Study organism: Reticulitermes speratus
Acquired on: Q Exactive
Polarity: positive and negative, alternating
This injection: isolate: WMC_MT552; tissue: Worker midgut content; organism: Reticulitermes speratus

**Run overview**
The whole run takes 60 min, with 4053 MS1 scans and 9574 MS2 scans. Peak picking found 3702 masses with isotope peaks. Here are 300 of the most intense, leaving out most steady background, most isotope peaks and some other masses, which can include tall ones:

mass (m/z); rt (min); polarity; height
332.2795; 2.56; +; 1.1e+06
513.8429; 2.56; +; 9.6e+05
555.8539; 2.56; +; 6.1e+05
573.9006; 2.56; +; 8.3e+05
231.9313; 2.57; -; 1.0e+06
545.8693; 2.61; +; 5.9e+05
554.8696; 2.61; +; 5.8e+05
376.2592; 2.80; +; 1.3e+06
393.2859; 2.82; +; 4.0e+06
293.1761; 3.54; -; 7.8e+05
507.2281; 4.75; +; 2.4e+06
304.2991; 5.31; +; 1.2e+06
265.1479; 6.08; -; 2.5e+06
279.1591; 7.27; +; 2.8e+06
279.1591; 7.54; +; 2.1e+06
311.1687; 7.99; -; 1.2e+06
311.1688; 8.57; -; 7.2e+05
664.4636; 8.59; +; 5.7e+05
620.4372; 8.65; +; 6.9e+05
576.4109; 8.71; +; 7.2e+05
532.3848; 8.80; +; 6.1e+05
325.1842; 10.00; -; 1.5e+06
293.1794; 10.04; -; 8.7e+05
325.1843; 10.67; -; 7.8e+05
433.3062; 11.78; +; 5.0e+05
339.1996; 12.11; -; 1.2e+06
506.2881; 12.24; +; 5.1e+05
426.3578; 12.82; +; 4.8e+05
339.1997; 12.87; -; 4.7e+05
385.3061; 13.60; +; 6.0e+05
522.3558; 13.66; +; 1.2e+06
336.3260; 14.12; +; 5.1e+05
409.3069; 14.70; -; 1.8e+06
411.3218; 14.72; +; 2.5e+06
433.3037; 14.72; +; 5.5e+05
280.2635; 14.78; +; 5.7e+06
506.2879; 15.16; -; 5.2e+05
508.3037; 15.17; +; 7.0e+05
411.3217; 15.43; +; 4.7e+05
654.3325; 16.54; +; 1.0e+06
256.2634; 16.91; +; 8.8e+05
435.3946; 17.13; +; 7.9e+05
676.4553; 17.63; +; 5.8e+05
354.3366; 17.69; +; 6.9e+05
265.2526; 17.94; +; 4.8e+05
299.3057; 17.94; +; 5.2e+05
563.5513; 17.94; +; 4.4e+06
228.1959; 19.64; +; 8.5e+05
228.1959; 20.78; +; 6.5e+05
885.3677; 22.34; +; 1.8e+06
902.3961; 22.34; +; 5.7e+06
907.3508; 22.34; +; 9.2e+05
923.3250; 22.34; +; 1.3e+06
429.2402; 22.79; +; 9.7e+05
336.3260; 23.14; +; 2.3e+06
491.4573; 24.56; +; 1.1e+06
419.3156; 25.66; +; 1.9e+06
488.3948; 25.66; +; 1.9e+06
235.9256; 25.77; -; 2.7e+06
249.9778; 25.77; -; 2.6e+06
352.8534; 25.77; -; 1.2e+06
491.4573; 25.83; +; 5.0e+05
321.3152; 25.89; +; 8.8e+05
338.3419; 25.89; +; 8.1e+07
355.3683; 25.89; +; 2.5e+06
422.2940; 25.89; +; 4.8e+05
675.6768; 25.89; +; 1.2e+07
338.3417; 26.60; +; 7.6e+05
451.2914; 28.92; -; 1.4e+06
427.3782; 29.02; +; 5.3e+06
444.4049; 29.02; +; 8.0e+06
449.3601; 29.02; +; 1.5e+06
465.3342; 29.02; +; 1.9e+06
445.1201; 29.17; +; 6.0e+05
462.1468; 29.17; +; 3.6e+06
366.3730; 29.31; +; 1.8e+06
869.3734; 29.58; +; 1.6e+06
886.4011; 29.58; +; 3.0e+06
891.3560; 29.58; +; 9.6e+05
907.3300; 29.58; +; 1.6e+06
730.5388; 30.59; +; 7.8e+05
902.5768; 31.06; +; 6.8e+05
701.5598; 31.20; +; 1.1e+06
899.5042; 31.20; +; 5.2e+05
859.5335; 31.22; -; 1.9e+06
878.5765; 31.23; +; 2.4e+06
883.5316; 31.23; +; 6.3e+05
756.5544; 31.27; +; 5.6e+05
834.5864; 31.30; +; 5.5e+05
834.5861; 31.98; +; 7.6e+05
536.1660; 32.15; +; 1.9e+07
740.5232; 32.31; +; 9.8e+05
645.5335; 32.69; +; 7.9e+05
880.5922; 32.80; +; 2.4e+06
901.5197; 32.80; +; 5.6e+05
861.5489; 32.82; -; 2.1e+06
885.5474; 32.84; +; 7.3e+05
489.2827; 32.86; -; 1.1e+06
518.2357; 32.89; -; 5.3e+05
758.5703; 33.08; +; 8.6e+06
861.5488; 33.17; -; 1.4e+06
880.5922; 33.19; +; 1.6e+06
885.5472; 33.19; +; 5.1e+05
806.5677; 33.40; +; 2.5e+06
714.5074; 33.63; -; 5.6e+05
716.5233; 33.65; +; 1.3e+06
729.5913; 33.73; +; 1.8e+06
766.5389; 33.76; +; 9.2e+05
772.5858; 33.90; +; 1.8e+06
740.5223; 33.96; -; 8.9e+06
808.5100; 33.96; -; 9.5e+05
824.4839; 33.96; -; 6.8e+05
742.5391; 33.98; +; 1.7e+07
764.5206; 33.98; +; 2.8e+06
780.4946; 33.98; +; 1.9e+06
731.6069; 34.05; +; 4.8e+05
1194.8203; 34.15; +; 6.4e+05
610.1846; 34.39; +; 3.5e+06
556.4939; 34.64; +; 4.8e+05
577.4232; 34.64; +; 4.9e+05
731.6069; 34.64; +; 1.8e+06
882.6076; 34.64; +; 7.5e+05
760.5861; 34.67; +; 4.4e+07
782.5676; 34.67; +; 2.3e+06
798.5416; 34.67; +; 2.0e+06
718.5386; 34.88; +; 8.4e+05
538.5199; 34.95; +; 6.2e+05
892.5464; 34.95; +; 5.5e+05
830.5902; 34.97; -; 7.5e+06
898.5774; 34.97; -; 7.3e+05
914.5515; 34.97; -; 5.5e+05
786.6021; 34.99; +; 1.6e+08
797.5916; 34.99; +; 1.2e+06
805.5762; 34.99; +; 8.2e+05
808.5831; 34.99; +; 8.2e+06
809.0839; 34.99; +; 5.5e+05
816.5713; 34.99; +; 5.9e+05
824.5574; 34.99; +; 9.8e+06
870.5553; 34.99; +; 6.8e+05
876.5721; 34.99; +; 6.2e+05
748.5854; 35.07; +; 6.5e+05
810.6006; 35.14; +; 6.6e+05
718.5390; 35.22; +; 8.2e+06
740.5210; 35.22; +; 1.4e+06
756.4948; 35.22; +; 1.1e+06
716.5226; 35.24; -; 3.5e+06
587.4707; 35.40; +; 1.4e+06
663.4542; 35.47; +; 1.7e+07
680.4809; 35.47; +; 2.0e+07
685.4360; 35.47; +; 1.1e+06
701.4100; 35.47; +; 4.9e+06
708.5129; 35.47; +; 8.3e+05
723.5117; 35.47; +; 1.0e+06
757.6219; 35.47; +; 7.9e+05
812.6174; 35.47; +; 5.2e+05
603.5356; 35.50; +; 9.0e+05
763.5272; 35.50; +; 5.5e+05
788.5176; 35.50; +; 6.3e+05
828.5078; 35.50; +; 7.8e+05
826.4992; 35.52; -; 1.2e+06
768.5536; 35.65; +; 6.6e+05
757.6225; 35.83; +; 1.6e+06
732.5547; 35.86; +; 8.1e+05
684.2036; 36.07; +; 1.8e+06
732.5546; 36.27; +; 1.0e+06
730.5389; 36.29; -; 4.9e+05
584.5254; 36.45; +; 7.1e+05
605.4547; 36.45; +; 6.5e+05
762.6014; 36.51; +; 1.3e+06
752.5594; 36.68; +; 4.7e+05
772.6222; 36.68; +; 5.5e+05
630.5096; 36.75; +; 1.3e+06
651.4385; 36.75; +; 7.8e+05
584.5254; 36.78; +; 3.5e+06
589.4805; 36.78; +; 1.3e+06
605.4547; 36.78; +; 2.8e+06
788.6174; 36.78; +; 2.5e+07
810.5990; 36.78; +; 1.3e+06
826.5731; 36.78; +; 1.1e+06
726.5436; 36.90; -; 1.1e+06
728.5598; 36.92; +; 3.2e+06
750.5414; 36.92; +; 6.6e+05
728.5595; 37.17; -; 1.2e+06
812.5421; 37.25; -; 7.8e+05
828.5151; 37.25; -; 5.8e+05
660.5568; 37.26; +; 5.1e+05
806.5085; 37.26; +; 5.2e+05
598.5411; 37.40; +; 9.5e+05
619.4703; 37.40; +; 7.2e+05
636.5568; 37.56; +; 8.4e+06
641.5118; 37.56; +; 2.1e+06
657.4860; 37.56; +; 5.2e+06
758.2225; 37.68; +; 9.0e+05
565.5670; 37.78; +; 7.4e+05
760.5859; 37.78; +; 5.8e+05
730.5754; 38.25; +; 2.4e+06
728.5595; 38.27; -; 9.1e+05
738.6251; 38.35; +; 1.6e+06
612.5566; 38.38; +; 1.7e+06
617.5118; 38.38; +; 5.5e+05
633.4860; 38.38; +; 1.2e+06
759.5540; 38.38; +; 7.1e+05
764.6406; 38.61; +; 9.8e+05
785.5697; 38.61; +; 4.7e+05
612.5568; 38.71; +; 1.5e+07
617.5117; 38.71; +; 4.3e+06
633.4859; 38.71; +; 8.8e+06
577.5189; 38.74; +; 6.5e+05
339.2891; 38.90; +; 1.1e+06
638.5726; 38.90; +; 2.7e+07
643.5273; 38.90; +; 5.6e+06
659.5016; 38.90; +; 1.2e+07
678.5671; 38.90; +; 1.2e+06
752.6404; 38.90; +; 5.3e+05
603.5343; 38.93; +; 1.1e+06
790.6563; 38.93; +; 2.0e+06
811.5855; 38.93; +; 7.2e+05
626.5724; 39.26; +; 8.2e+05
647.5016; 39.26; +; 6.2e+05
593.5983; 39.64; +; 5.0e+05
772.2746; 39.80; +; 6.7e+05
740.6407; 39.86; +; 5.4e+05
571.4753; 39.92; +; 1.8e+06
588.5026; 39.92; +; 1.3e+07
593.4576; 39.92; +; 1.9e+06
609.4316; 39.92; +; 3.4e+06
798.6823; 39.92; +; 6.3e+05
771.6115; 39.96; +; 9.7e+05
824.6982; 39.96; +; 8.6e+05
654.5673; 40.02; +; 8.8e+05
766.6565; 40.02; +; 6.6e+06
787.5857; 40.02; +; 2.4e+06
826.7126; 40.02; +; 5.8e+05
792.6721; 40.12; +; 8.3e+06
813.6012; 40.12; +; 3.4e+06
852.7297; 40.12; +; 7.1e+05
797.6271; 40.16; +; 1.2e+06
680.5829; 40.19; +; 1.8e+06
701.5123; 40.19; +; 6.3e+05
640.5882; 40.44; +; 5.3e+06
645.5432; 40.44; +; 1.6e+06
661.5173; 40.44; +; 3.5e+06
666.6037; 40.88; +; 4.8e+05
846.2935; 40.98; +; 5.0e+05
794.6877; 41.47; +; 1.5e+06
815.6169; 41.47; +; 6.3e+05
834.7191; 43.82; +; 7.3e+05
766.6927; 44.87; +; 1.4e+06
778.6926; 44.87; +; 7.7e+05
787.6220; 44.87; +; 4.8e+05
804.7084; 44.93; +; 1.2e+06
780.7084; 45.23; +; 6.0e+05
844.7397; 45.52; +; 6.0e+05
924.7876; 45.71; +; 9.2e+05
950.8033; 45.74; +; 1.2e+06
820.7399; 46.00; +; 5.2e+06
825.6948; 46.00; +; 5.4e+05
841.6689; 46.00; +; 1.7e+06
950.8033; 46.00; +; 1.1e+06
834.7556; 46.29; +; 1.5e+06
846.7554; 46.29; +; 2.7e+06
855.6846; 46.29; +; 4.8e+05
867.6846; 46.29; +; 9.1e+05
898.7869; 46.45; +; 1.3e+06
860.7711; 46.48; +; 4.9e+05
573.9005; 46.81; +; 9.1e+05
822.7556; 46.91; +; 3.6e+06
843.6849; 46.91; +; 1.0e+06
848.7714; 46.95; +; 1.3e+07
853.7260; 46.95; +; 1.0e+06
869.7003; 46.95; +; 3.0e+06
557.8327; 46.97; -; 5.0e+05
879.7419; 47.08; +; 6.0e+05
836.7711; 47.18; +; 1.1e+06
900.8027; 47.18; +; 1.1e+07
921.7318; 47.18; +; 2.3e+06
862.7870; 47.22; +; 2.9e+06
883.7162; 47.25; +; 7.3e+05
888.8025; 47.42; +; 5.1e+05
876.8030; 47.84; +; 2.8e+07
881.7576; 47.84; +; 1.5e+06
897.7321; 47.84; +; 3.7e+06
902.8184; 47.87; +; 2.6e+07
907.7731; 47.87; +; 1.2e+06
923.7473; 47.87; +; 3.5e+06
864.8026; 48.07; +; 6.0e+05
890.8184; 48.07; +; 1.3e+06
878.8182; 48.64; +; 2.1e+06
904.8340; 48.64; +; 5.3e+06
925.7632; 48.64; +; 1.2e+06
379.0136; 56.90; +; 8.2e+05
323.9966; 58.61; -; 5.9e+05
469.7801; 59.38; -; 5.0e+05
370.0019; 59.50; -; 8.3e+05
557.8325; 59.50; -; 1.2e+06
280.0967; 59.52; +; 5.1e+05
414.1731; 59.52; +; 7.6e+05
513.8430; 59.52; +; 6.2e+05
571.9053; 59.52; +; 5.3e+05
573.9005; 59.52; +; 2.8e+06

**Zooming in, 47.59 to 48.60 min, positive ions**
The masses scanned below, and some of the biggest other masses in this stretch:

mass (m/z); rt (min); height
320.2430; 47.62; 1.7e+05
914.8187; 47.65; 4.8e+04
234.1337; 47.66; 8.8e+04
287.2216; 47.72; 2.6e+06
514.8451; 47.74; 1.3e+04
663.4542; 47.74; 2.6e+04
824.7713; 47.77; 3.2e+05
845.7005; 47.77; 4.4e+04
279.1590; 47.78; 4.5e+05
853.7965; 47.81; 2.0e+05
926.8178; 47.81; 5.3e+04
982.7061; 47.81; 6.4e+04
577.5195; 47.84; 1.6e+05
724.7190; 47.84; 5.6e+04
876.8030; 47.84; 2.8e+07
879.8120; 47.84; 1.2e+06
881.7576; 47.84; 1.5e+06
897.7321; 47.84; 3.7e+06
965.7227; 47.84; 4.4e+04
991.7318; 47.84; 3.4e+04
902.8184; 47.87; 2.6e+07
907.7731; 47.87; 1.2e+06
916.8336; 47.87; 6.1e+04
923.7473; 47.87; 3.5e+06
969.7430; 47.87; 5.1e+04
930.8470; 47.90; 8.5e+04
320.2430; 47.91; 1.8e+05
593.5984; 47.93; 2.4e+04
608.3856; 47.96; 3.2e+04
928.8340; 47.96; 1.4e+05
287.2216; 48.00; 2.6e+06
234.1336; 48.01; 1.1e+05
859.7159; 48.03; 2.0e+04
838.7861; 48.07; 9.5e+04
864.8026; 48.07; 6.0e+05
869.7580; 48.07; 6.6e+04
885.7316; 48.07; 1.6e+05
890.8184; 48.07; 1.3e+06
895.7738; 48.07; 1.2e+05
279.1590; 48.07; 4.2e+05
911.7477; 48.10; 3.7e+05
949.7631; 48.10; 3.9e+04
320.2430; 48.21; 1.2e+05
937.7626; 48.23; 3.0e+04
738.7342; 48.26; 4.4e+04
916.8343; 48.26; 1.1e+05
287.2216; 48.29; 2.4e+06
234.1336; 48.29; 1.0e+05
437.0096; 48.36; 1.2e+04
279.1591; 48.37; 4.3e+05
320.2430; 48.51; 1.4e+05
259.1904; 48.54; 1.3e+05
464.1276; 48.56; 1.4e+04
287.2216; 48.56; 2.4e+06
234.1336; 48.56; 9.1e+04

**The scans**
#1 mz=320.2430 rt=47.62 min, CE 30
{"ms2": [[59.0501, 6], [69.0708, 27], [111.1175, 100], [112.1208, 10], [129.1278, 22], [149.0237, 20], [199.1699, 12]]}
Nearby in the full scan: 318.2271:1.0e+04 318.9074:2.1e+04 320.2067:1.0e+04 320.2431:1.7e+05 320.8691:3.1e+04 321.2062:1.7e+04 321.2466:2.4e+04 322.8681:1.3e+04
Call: Likely formula C16H30O5 ([M+NH4]+, ion C16H34NO5+).
Assigned peaks:
- m/z 59.0501 C3H7O+
- m/z 69.0708 C5H9+
- m/z 111.1175 C8H15+
- m/z 129.1278 C8H17O+
- m/z 199.1699 C12H23O2+

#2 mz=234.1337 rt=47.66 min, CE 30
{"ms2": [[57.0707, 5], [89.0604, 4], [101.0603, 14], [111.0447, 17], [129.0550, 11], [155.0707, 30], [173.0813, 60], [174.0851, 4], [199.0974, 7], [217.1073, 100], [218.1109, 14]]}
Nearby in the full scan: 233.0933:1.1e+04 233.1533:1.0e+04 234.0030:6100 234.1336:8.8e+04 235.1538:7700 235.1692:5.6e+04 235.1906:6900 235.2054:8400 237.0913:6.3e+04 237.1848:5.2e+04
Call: The ion is C10H20NO5+.
Assigned peaks:
- m/z 57.0707 C4H9+
- m/z 89.0604 C4H9O2+
- m/z 101.0603 C5H9O2+
- m/z 111.0447 C6H7O2+
- m/z 129.0550 C6H9O3+
- m/z 155.0707 C8H11O3+
- m/z 173.0813 C8H13O4+ (C2H7NO lost)
- m/z 199.0974 C10H15O4+ (H2O + NH3 lost)
- m/z 217.1073 C10H17O5+ (NH3 lost)

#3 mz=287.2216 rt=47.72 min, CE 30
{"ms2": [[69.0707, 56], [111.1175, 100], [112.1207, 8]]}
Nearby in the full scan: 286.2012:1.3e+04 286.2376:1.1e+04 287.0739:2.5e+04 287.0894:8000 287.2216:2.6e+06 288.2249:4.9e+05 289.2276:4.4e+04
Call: Level 2: 2,2,4-Trimethyl-1,3-pentadienol diisobutyrate | C16H30O4 | [M+H]+ | CC(C)(COC(=O)C(C)C)C(OC(=O)C(C)C)C(C)C.
Assigned peaks:
- m/z 69.0707 C5H9+
- m/z 111.1175 C8H15+

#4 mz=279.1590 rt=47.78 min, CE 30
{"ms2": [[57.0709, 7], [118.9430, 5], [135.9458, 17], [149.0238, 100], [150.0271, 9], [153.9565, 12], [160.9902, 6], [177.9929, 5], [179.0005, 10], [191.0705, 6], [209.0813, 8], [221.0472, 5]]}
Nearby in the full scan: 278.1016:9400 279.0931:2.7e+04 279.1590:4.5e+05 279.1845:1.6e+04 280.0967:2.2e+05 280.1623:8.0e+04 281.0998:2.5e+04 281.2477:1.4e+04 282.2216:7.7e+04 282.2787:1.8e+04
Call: Likely formula C16H22O4 ([M+H]+, ion C16H23O4+).
Assigned peaks:
- m/z 57.0709 C4H9+
- m/z 149.0238 C8H5O3+
- m/z 191.0705 C11H11O3+ (C5H12O lost)
- m/z 209.0813 C11H13O4+ (C5H10 lost)

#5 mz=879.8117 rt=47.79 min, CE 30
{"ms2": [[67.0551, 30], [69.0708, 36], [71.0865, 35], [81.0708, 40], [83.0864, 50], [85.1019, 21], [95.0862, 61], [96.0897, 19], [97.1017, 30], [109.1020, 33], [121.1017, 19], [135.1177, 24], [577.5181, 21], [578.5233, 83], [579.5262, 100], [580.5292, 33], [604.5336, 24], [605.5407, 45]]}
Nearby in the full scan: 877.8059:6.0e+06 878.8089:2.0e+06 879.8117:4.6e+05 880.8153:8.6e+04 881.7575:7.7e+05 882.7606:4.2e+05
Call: Tentative composition C54H107N2O6+. This ion alone may not settle the call.
Assigned peaks:
- m/z 67.0551 C5H7+
- m/z 69.0708 C5H9+
- m/z 71.0865 C5H11+
- m/z 81.0708 C6H9+
- m/z 83.0864 C6H11+
- m/z 85.1019 C6H13+
- m/z 95.0862 C7H11+
- m/z 97.1017 C7H13+
- m/z 109.1020 C8H13+
- m/z 121.1017 C9H13+
- m/z 135.1177 C10H15+
- m/z 577.5181 C32H69N2O6+
- m/z 605.5407 C38H71NO4+•

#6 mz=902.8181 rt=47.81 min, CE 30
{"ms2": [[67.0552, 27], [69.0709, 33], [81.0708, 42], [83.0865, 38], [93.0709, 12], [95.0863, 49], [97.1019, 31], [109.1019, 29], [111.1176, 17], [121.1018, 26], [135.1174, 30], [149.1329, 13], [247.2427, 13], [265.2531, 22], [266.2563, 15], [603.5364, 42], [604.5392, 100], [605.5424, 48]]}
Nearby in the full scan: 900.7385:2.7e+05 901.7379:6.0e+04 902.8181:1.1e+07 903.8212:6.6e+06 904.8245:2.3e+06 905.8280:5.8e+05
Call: Level 3: TG 54:3 | C57H104O6 | [M+NH4]+.
Assigned peaks:
- m/z 67.0552 C5H7+
- m/z 69.0709 C5H9+
- m/z 81.0708 C6H9+
- m/z 83.0865 C6H11+
- m/z 93.0709 C7H9+
- m/z 95.0863 C7H11+
- m/z 97.1019 C7H13+
- m/z 109.1019 C8H13+
- m/z 111.1176 C8H15+
- m/z 121.1018 C9H13+
- m/z 135.1174 C10H15+
- m/z 149.1329 C11H17+
- m/z 247.2427 C18H31+
- m/z 265.2531 C18H33O+
- m/z 603.5364 C39H71O4+

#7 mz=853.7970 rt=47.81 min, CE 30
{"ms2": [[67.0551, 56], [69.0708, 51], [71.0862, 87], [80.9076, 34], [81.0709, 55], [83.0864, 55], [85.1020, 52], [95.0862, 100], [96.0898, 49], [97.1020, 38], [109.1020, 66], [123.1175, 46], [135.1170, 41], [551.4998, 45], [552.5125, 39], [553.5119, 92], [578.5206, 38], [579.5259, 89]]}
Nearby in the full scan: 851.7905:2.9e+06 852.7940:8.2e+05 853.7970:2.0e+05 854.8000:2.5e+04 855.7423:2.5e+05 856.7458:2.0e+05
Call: No confident match or formula.

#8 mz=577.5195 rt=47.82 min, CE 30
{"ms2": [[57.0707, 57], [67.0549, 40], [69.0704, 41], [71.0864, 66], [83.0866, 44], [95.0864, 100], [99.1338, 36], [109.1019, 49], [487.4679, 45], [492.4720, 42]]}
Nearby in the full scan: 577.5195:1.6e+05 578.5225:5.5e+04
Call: Tentative composition C37H69O4+.
Assigned peaks:
- m/z 57.0707 C4H9+
- m/z 67.0549 C5H7+
- m/z 69.0704 C5H9+
- m/z 71.0864 C5H11+
- m/z 83.0866 C6H11+
- m/z 95.0864 C7H11+
- m/z 109.1019 C8H13+

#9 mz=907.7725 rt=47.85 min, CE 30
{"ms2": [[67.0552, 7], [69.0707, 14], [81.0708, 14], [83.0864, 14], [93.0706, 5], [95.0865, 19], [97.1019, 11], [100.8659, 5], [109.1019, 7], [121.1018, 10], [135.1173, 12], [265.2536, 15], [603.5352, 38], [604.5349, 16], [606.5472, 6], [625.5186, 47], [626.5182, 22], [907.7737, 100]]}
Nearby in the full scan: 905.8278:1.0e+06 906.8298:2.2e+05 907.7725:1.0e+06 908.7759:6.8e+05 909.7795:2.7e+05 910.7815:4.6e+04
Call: Appears at about the same time as scan 6, and the two masses fit one molecule, C57H104O6, as [M+NH4]+ there and [M+Na]+ here. Tentative: TG 54:3 (C57H104O6, [M+Na]+). Only the total of carbons and double bonds is known.
Assigned peaks:
- m/z 69.0707 C5H9+
- m/z 81.0708 C6H9+
- m/z 83.0864 C6H11+
- m/z 93.0706 C7H9+
- m/z 95.0865 C7H11+
- m/z 97.1019 C7H13+
- m/z 109.1019 C8H13+
- m/z 121.1018 C9H13+
- m/z 135.1173 C10H15+
- m/z 265.2536 C18H33O+
- m/z 625.5186 C39H70NaO4+
- m/z 907.7737 C57H104NaO6+ (precursor)

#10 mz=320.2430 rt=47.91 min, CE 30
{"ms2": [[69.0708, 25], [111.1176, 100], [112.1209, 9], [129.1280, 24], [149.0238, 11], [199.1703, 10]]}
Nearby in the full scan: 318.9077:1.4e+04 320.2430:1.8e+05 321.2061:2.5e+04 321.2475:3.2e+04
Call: Likely formula C16H30O5 ([M+NH4]+, ion C16H34NO5+).
Assigned peaks:
- m/z 69.0708 C5H9+
- m/z 111.1176 C8H15+
- m/z 129.1280 C8H17O+
- m/z 199.1703 C12H23O2+

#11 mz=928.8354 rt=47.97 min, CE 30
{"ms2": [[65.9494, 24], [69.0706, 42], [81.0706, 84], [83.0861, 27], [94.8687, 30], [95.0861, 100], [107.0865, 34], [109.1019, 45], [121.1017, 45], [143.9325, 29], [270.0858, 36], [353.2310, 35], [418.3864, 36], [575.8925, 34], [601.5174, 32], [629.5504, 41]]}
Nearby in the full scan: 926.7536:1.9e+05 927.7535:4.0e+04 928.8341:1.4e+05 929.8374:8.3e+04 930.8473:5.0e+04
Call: Likely formula C59H106O6 ([M+NH4]+, ion C59H110NO6+). This scan alone may not settle the call.
Assigned peaks:
- m/z 69.0706 C5H9+
- m/z 81.0706 C6H9+
- m/z 83.0861 C6H11+
- m/z 95.0861 C7H11+
- m/z 107.0865 C8H11+
- m/z 109.1019 C8H13+
- m/z 121.1017 C9H13+
- m/z 629.5504 C41H73O4+

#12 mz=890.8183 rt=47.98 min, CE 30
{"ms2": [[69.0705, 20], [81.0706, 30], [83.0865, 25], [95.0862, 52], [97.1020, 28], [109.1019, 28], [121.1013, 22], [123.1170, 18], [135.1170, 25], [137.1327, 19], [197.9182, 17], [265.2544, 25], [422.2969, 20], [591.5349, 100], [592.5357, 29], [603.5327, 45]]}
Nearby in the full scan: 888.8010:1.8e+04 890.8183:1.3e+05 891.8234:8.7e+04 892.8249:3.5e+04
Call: Likely formula C56H104O6 ([M+NH4]+, ion C56H108NO6+).
Assigned peaks:
- m/z 69.0705 C5H9+
- m/z 81.0706 C6H9+
- m/z 83.0865 C6H11+
- m/z 95.0862 C7H11+
- m/z 97.1020 C7H13+
- m/z 109.1019 C8H13+
- m/z 121.1013 C9H13+
- m/z 123.1170 C9H15+
- m/z 135.1170 C10H15+
- m/z 137.1327 C10H17+
- m/z 265.2544 C18H33O+
- m/z 591.5349 C38H71O4+

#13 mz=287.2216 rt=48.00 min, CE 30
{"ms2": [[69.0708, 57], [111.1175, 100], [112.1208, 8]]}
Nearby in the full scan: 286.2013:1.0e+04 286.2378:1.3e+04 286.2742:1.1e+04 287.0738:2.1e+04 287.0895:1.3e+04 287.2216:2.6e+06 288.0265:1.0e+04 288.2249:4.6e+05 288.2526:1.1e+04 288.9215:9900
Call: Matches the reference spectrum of 2,2,4-Trimethyl-1,3-pentadienol diisobutyrate. Formula C16H30O4, ion [M+H]+, structure C(=O)(OCC(C)(C)C(OC(=O)C(C)C)C(C)C)C(C)C.
Assigned peaks:
- m/z 69.0708 C5H9+
- m/z 111.1175 C8H15+

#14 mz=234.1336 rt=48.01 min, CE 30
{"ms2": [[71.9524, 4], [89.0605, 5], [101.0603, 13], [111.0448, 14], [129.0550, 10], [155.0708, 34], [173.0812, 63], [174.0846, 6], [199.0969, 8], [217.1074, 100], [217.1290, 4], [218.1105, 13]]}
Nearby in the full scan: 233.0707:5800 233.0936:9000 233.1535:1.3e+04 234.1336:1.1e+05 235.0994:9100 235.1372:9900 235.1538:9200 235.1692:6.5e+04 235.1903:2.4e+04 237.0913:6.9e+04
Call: The ion is C10H20NO5+.
Assigned peaks:
- m/z 89.0605 C4H9O2+
- m/z 101.0603 C5H9O2+
- m/z 111.0448 C6H7O2+
- m/z 129.0550 C6H9O3+
- m/z 155.0708 C8H11O3+
- m/z 173.0812 C8H13O4+ (C2H7NO lost)
- m/z 199.0969 C10H15O4+ (H2O + NH3 lost)
- m/z 217.1074 C10H17O5+ (NH3 lost)

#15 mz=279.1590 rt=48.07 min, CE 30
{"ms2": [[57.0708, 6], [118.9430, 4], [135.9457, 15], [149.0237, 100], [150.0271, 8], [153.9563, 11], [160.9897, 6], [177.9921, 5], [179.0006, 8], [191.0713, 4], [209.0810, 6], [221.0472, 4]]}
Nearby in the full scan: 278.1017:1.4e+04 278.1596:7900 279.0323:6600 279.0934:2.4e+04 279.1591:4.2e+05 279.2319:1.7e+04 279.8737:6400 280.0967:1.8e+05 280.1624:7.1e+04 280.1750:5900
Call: Likely formula C16H22O4 ([M+H]+, ion C16H23O4+).
Assigned peaks:
- m/z 57.0708 C4H9+
- m/z 149.0237 C8H5O3+
- m/z 191.0713 C11H11O3+ (C5H12O lost)
- m/z 209.0810 C11H13O4+ (C5H10 lost)

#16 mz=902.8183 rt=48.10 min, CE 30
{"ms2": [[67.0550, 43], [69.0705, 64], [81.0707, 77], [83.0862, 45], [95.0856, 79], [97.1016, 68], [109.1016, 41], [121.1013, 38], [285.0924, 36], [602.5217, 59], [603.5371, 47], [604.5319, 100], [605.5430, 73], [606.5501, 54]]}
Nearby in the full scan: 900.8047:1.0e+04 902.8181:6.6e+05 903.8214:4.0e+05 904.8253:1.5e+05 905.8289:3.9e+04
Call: The ion is C57H108NO6+. Likely class: Glycerolipids.
Assigned peaks:
- m/z 67.0550 C5H7+
- m/z 69.0705 C5H9+
- m/z 81.0707 C6H9+
- m/z 83.0862 C6H11+
- m/z 95.0856 C7H11+
- m/z 97.1016 C7H13+
- m/z 109.1016 C8H13+
- m/z 121.1013 C9H13+
- m/z 603.5371 C39H71O4+
- m/z 604.5319 C38H70NO4+

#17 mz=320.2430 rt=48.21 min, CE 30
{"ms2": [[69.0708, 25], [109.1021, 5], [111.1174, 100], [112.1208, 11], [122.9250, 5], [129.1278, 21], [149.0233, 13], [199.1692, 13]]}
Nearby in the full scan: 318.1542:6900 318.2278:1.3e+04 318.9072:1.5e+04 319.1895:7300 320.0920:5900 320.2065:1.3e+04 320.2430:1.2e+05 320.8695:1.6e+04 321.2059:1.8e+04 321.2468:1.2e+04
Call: Likely formula C16H30O5 ([M+NH4]+, ion C16H34NO5+).
Assigned peaks:
- m/z 69.0708 C5H9+
- m/z 109.1021 C8H13+
- m/z 111.1174 C8H15+
- m/z 129.1278 C8H17O+
- m/z 199.1692 C12H23O2+

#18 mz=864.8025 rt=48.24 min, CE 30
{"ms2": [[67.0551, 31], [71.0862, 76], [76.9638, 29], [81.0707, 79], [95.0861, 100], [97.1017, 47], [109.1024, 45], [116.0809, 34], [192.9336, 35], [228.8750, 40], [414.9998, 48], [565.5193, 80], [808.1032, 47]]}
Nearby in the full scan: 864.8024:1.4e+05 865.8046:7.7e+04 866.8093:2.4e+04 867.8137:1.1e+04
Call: Likely formula C54H102O6 ([M+NH4]+, ion C54H106NO6+). This scan alone may not settle the call.
Assigned peaks:
- m/z 67.0551 C5H7+
- m/z 71.0862 C5H11+
- m/z 81.0707 C6H9+
- m/z 95.0861 C7H11+
- m/z 97.1017 C7H13+
- m/z 109.1024 C8H13+
- m/z 565.5193 C36H69O4+

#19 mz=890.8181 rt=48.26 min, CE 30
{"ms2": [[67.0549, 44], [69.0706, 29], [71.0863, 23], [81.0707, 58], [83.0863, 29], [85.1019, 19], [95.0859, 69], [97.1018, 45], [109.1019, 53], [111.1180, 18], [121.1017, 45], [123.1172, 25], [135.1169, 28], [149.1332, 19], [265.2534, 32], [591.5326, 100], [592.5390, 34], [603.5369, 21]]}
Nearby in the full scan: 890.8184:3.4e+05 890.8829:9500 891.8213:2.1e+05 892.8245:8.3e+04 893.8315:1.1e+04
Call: The ion is C56H108NO6+.
Assigned peaks:
- m/z 67.0549 C5H7+
- m/z 69.0706 C5H9+
- m/z 71.0863 C5H11+
- m/z 81.0707 C6H9+
- m/z 83.0863 C6H11+
- m/z 85.1019 C6H13+
- m/z 95.0859 C7H11+
- m/z 97.1018 C7H13+
- m/z 109.1019 C8H13+
- m/z 111.1180 C8H15+
- m/z 121.1017 C9H13+
- m/z 123.1172 C9H15+
- m/z 135.1169 C10H15+
- m/z 149.1332 C11H17+
- m/z 265.2534 C18H33O+
- m/z 603.5369 C39H71O4+

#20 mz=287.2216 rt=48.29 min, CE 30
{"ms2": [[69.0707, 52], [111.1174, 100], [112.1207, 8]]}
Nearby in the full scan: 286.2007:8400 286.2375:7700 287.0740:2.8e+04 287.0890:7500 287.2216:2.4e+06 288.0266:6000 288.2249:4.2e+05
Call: C16H30O4, seen as [M+H]+. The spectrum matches 2,2,4-Trimethyl-1,3-pentadienol diisobutyrate, O(CC(C)(C)C(OC(=O)C(C)C)C(C)C)C(=O)C(C)C (MSI level 2).
Assigned peaks:
- m/z 69.0707 C5H9+
- m/z 111.1174 C8H15+

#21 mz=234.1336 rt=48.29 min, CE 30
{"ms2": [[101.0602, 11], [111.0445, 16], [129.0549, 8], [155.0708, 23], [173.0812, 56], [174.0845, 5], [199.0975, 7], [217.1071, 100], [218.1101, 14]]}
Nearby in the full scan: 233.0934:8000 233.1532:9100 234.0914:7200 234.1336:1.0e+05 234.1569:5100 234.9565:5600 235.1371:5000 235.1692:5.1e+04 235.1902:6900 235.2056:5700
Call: The ion is C10H20NO5+.
Assigned peaks:
- m/z 101.0602 C5H9O2+
- m/z 111.0445 C6H7O2+
- m/z 129.0549 C6H9O3+
- m/z 155.0708 C8H11O3+
- m/z 173.0812 C8H13O4+ (C2H7NO lost)
- m/z 199.0975 C10H15O4+ (H2O + NH3 lost)
- m/z 217.1071 C10H17O5+ (NH3 lost)

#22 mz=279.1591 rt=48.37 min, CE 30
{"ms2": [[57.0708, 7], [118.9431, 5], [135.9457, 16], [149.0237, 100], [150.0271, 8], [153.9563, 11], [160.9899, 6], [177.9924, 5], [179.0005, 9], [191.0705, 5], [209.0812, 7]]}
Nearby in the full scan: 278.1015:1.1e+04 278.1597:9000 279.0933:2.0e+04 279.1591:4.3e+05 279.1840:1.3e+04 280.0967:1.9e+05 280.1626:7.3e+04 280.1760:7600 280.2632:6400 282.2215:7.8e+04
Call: Likely formula C16H22O4 ([M+H]+, ion C16H23O4+).
Assigned peaks:
- m/z 57.0708 C4H9+
- m/z 149.0237 C8H5O3+
- m/z 191.0705 C11H11O3+ (C5H12O lost)
- m/z 209.0812 C11H13O4+ (C5H10 lost)

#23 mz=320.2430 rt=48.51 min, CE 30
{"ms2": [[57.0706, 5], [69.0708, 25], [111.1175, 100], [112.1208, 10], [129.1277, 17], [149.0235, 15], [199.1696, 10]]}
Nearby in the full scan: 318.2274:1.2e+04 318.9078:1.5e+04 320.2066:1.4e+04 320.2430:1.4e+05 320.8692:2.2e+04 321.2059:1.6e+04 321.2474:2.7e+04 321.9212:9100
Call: Likely formula C16H30O5 ([M+NH4]+, ion C16H34NO5+).
Assigned peaks:
- m/z 57.0706 C4H9+
- m/z 69.0708 C5H9+
- m/z 111.1175 C8H15+
- m/z 129.1277 C8H17O+
- m/z 199.1696 C12H23O2+

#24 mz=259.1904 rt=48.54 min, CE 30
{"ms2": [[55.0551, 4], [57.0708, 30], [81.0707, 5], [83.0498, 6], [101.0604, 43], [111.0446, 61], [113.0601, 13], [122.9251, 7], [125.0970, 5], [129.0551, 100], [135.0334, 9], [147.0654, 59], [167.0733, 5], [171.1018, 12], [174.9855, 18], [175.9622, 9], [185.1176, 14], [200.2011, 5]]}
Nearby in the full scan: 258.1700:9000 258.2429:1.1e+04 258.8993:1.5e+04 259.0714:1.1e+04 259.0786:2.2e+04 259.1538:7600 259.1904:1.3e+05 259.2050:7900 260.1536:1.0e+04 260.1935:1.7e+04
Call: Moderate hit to dibutyladipate, CCCCOC(=O)CCCCC(=O)OCCCC; C14H26O4 as [M+H]+. The formula is firmer than the structure.
Assigned peaks:
- m/z 55.0551 C4H7+
- m/z 57.0708 C4H9+
- m/z 83.0498 C5H7O+
- m/z 101.0604 C5H9O2+
- m/z 111.0446 C6H7O2+
- m/z 129.0551 C6H9O3+
- m/z 147.0654 C6H11O4+
- m/z 185.1176 C10H17O3+ (C4H10O lost)

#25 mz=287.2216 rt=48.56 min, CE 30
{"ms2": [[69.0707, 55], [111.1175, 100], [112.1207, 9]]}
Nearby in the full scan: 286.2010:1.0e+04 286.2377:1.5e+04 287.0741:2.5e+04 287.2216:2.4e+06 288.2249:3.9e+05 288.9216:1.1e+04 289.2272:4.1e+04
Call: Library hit: 2,2,4-Trimethyl-1,3-pentadienol diisobutyrate; C16H30O4; [M+H]+; CC(C)C(=O)OCC(C)(C)C(OC(=O)C(C)C)C(C)C.
Assigned peaks:
- m/z 69.0707 C5H9+
- m/z 111.1175 C8H15+

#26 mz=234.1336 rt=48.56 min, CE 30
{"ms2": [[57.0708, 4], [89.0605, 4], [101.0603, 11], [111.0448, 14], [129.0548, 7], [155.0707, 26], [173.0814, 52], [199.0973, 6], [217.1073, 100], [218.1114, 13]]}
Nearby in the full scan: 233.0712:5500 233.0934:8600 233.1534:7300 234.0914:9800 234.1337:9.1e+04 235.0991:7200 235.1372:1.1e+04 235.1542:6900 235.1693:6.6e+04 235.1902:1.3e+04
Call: The ion is C10H20NO5+.
Assigned peaks:
- m/z 57.0708 C4H9+
- m/z 89.0605 C4H9O2+
- m/z 101.0603 C5H9O2+
- m/z 111.0448 C6H7O2+
- m/z 129.0548 C6H9O3+
- m/z 155.0707 C8H11O3+
- m/z 173.0814 C8H13O4+ (C2H7NO lost)
- m/z 199.0973 C10H15O4+ (H2O + NH3 lost)
- m/z 217.1073 C10H17O5+ (NH3 lost)

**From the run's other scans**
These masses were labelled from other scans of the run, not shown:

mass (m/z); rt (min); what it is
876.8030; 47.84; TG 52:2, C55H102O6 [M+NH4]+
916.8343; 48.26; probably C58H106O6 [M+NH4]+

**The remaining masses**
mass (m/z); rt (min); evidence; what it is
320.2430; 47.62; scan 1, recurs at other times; probably C16H30O5 [M+NH4]+ (perhaps background, or a peak's tail)
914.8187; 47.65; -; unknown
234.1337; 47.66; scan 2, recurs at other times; C10H20NO5+ (perhaps background, or a peak's tail)
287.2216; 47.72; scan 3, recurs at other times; putatively 2,2,4-Trimethyl-1,3-pentadienol diisobutyrate, C16H30O4 [M+H]+, usually a lab contaminant (perhaps background, or a peak's tail)
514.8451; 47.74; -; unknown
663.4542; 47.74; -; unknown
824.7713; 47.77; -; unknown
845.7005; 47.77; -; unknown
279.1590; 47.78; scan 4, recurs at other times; probably C16H22O4 [M+H]+ (perhaps background, or a peak's tail)
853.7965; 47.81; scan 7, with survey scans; probably an isotope peak of 850.7872
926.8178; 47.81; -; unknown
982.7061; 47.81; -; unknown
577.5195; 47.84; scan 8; tentatively C37H69O4+
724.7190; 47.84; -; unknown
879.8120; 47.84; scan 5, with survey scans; probably an isotope peak of 876.8030, and not the ion that its scan alone suggests
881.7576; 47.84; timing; probably [M+Na]+ of the molecule that gives 876.8030 (TG 52:2)
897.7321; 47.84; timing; probably [M+K]+ of the molecule that gives 876.8030 (TG 52:2)
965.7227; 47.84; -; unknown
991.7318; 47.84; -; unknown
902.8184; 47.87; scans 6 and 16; TG 54:3, C57H104O6 [M+NH4]+
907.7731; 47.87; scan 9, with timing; probably [M+Na]+ of the molecule that gives 902.8184 (TG 54:3)
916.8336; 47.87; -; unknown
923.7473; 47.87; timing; probably [M+K]+ of the molecule that gives 902.8184 (TG 54:3)
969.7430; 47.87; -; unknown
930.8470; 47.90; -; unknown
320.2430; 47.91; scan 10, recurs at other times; probably C16H30O5 [M+NH4]+ (perhaps background, or a peak's tail)
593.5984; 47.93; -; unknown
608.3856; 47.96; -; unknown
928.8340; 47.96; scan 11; probably C59H106O6 [M+NH4]+
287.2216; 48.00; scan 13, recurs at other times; putatively 2,2,4-Trimethyl-1,3-pentadienol diisobutyrate, C16H30O4 [M+H]+, usually a lab contaminant (perhaps background, or a peak's tail)
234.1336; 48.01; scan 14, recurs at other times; C10H20NO5+ (perhaps background, or a peak's tail)
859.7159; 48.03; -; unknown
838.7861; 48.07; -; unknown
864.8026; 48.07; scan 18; probably C54H102O6 [M+NH4]+
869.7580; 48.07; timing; probably [M+Na]+ of the molecule that gives 864.8026 (C54H102O6)
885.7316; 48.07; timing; probably [M+K]+ of the molecule that gives 864.8026 (C54H102O6)
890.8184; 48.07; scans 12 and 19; probably C56H104O6 [M+NH4]+
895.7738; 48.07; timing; probably [M+Na]+ of the molecule that gives 890.8184 (C56H104O6)
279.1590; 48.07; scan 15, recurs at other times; probably C16H22O4 [M+H]+ (perhaps background, or a peak's tail)
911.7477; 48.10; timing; probably [M+K]+ of the molecule that gives 890.8184 (C56H104O6)
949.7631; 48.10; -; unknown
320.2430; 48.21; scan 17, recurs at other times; probably C16H30O5 [M+NH4]+ (perhaps background, or a peak's tail)
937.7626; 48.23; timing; probably [M+K]+ of the molecule that gives 916.8343 (C58H106O6)
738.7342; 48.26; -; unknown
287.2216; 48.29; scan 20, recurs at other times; putatively 2,2,4-Trimethyl-1,3-pentadienol diisobutyrate, C16H30O4 [M+H]+, usually a lab contaminant (perhaps background, or a peak's tail)
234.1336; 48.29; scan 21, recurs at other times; C10H20NO5+ (perhaps background, or a peak's tail)
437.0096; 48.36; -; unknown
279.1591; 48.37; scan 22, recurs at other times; probably C16H22O4 [M+H]+ (perhaps background, or a peak's tail)
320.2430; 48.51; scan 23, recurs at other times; probably C16H30O5 [M+NH4]+ (perhaps background, or a peak's tail)
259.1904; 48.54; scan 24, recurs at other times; tentatively dibutyladipate or an isomer, C14H26O4 [M+H]+, usually a lab contaminant (perhaps background, or a peak's tail)
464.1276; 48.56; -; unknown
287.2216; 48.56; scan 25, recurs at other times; putatively 2,2,4-Trimethyl-1,3-pentadienol diisobutyrate, C16H30O4 [M+H]+, usually a lab contaminant (perhaps background, or a peak's tail)
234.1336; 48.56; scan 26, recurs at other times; C10H20NO5+ (perhaps background, or a peak's tail)

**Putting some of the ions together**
- At 47.84 min, 3 masses probably come from one molecule, TG 52:2 (C55H102O6): 876.8030 [M+NH4]+, 881.7576 [M+Na]+ and 897.7321 [M+K]+.
- At 47.87 min, 3 masses probably come from one molecule, TG 54:3 (C57H104O6): 902.8184 [M+NH4]+, 907.7731 [M+Na]+ and 923.7473 [M+K]+.
- At 48.07 min, 3 masses probably come from one molecule, C56H104O6: 890.8184 [M+NH4]+, 895.7738 [M+Na]+ and 911.7477 [M+K]+.
- At 48.07 min, 3 masses probably come from one molecule, C54H102O6: 864.8026 [M+NH4]+, 869.7580 [M+Na]+ and 885.7316 [M+K]+.
- At 48.26 min, 2 masses probably come from one molecule, C58H106O6: 916.8343 [M+NH4]+ and 937.7626 [M+K]+.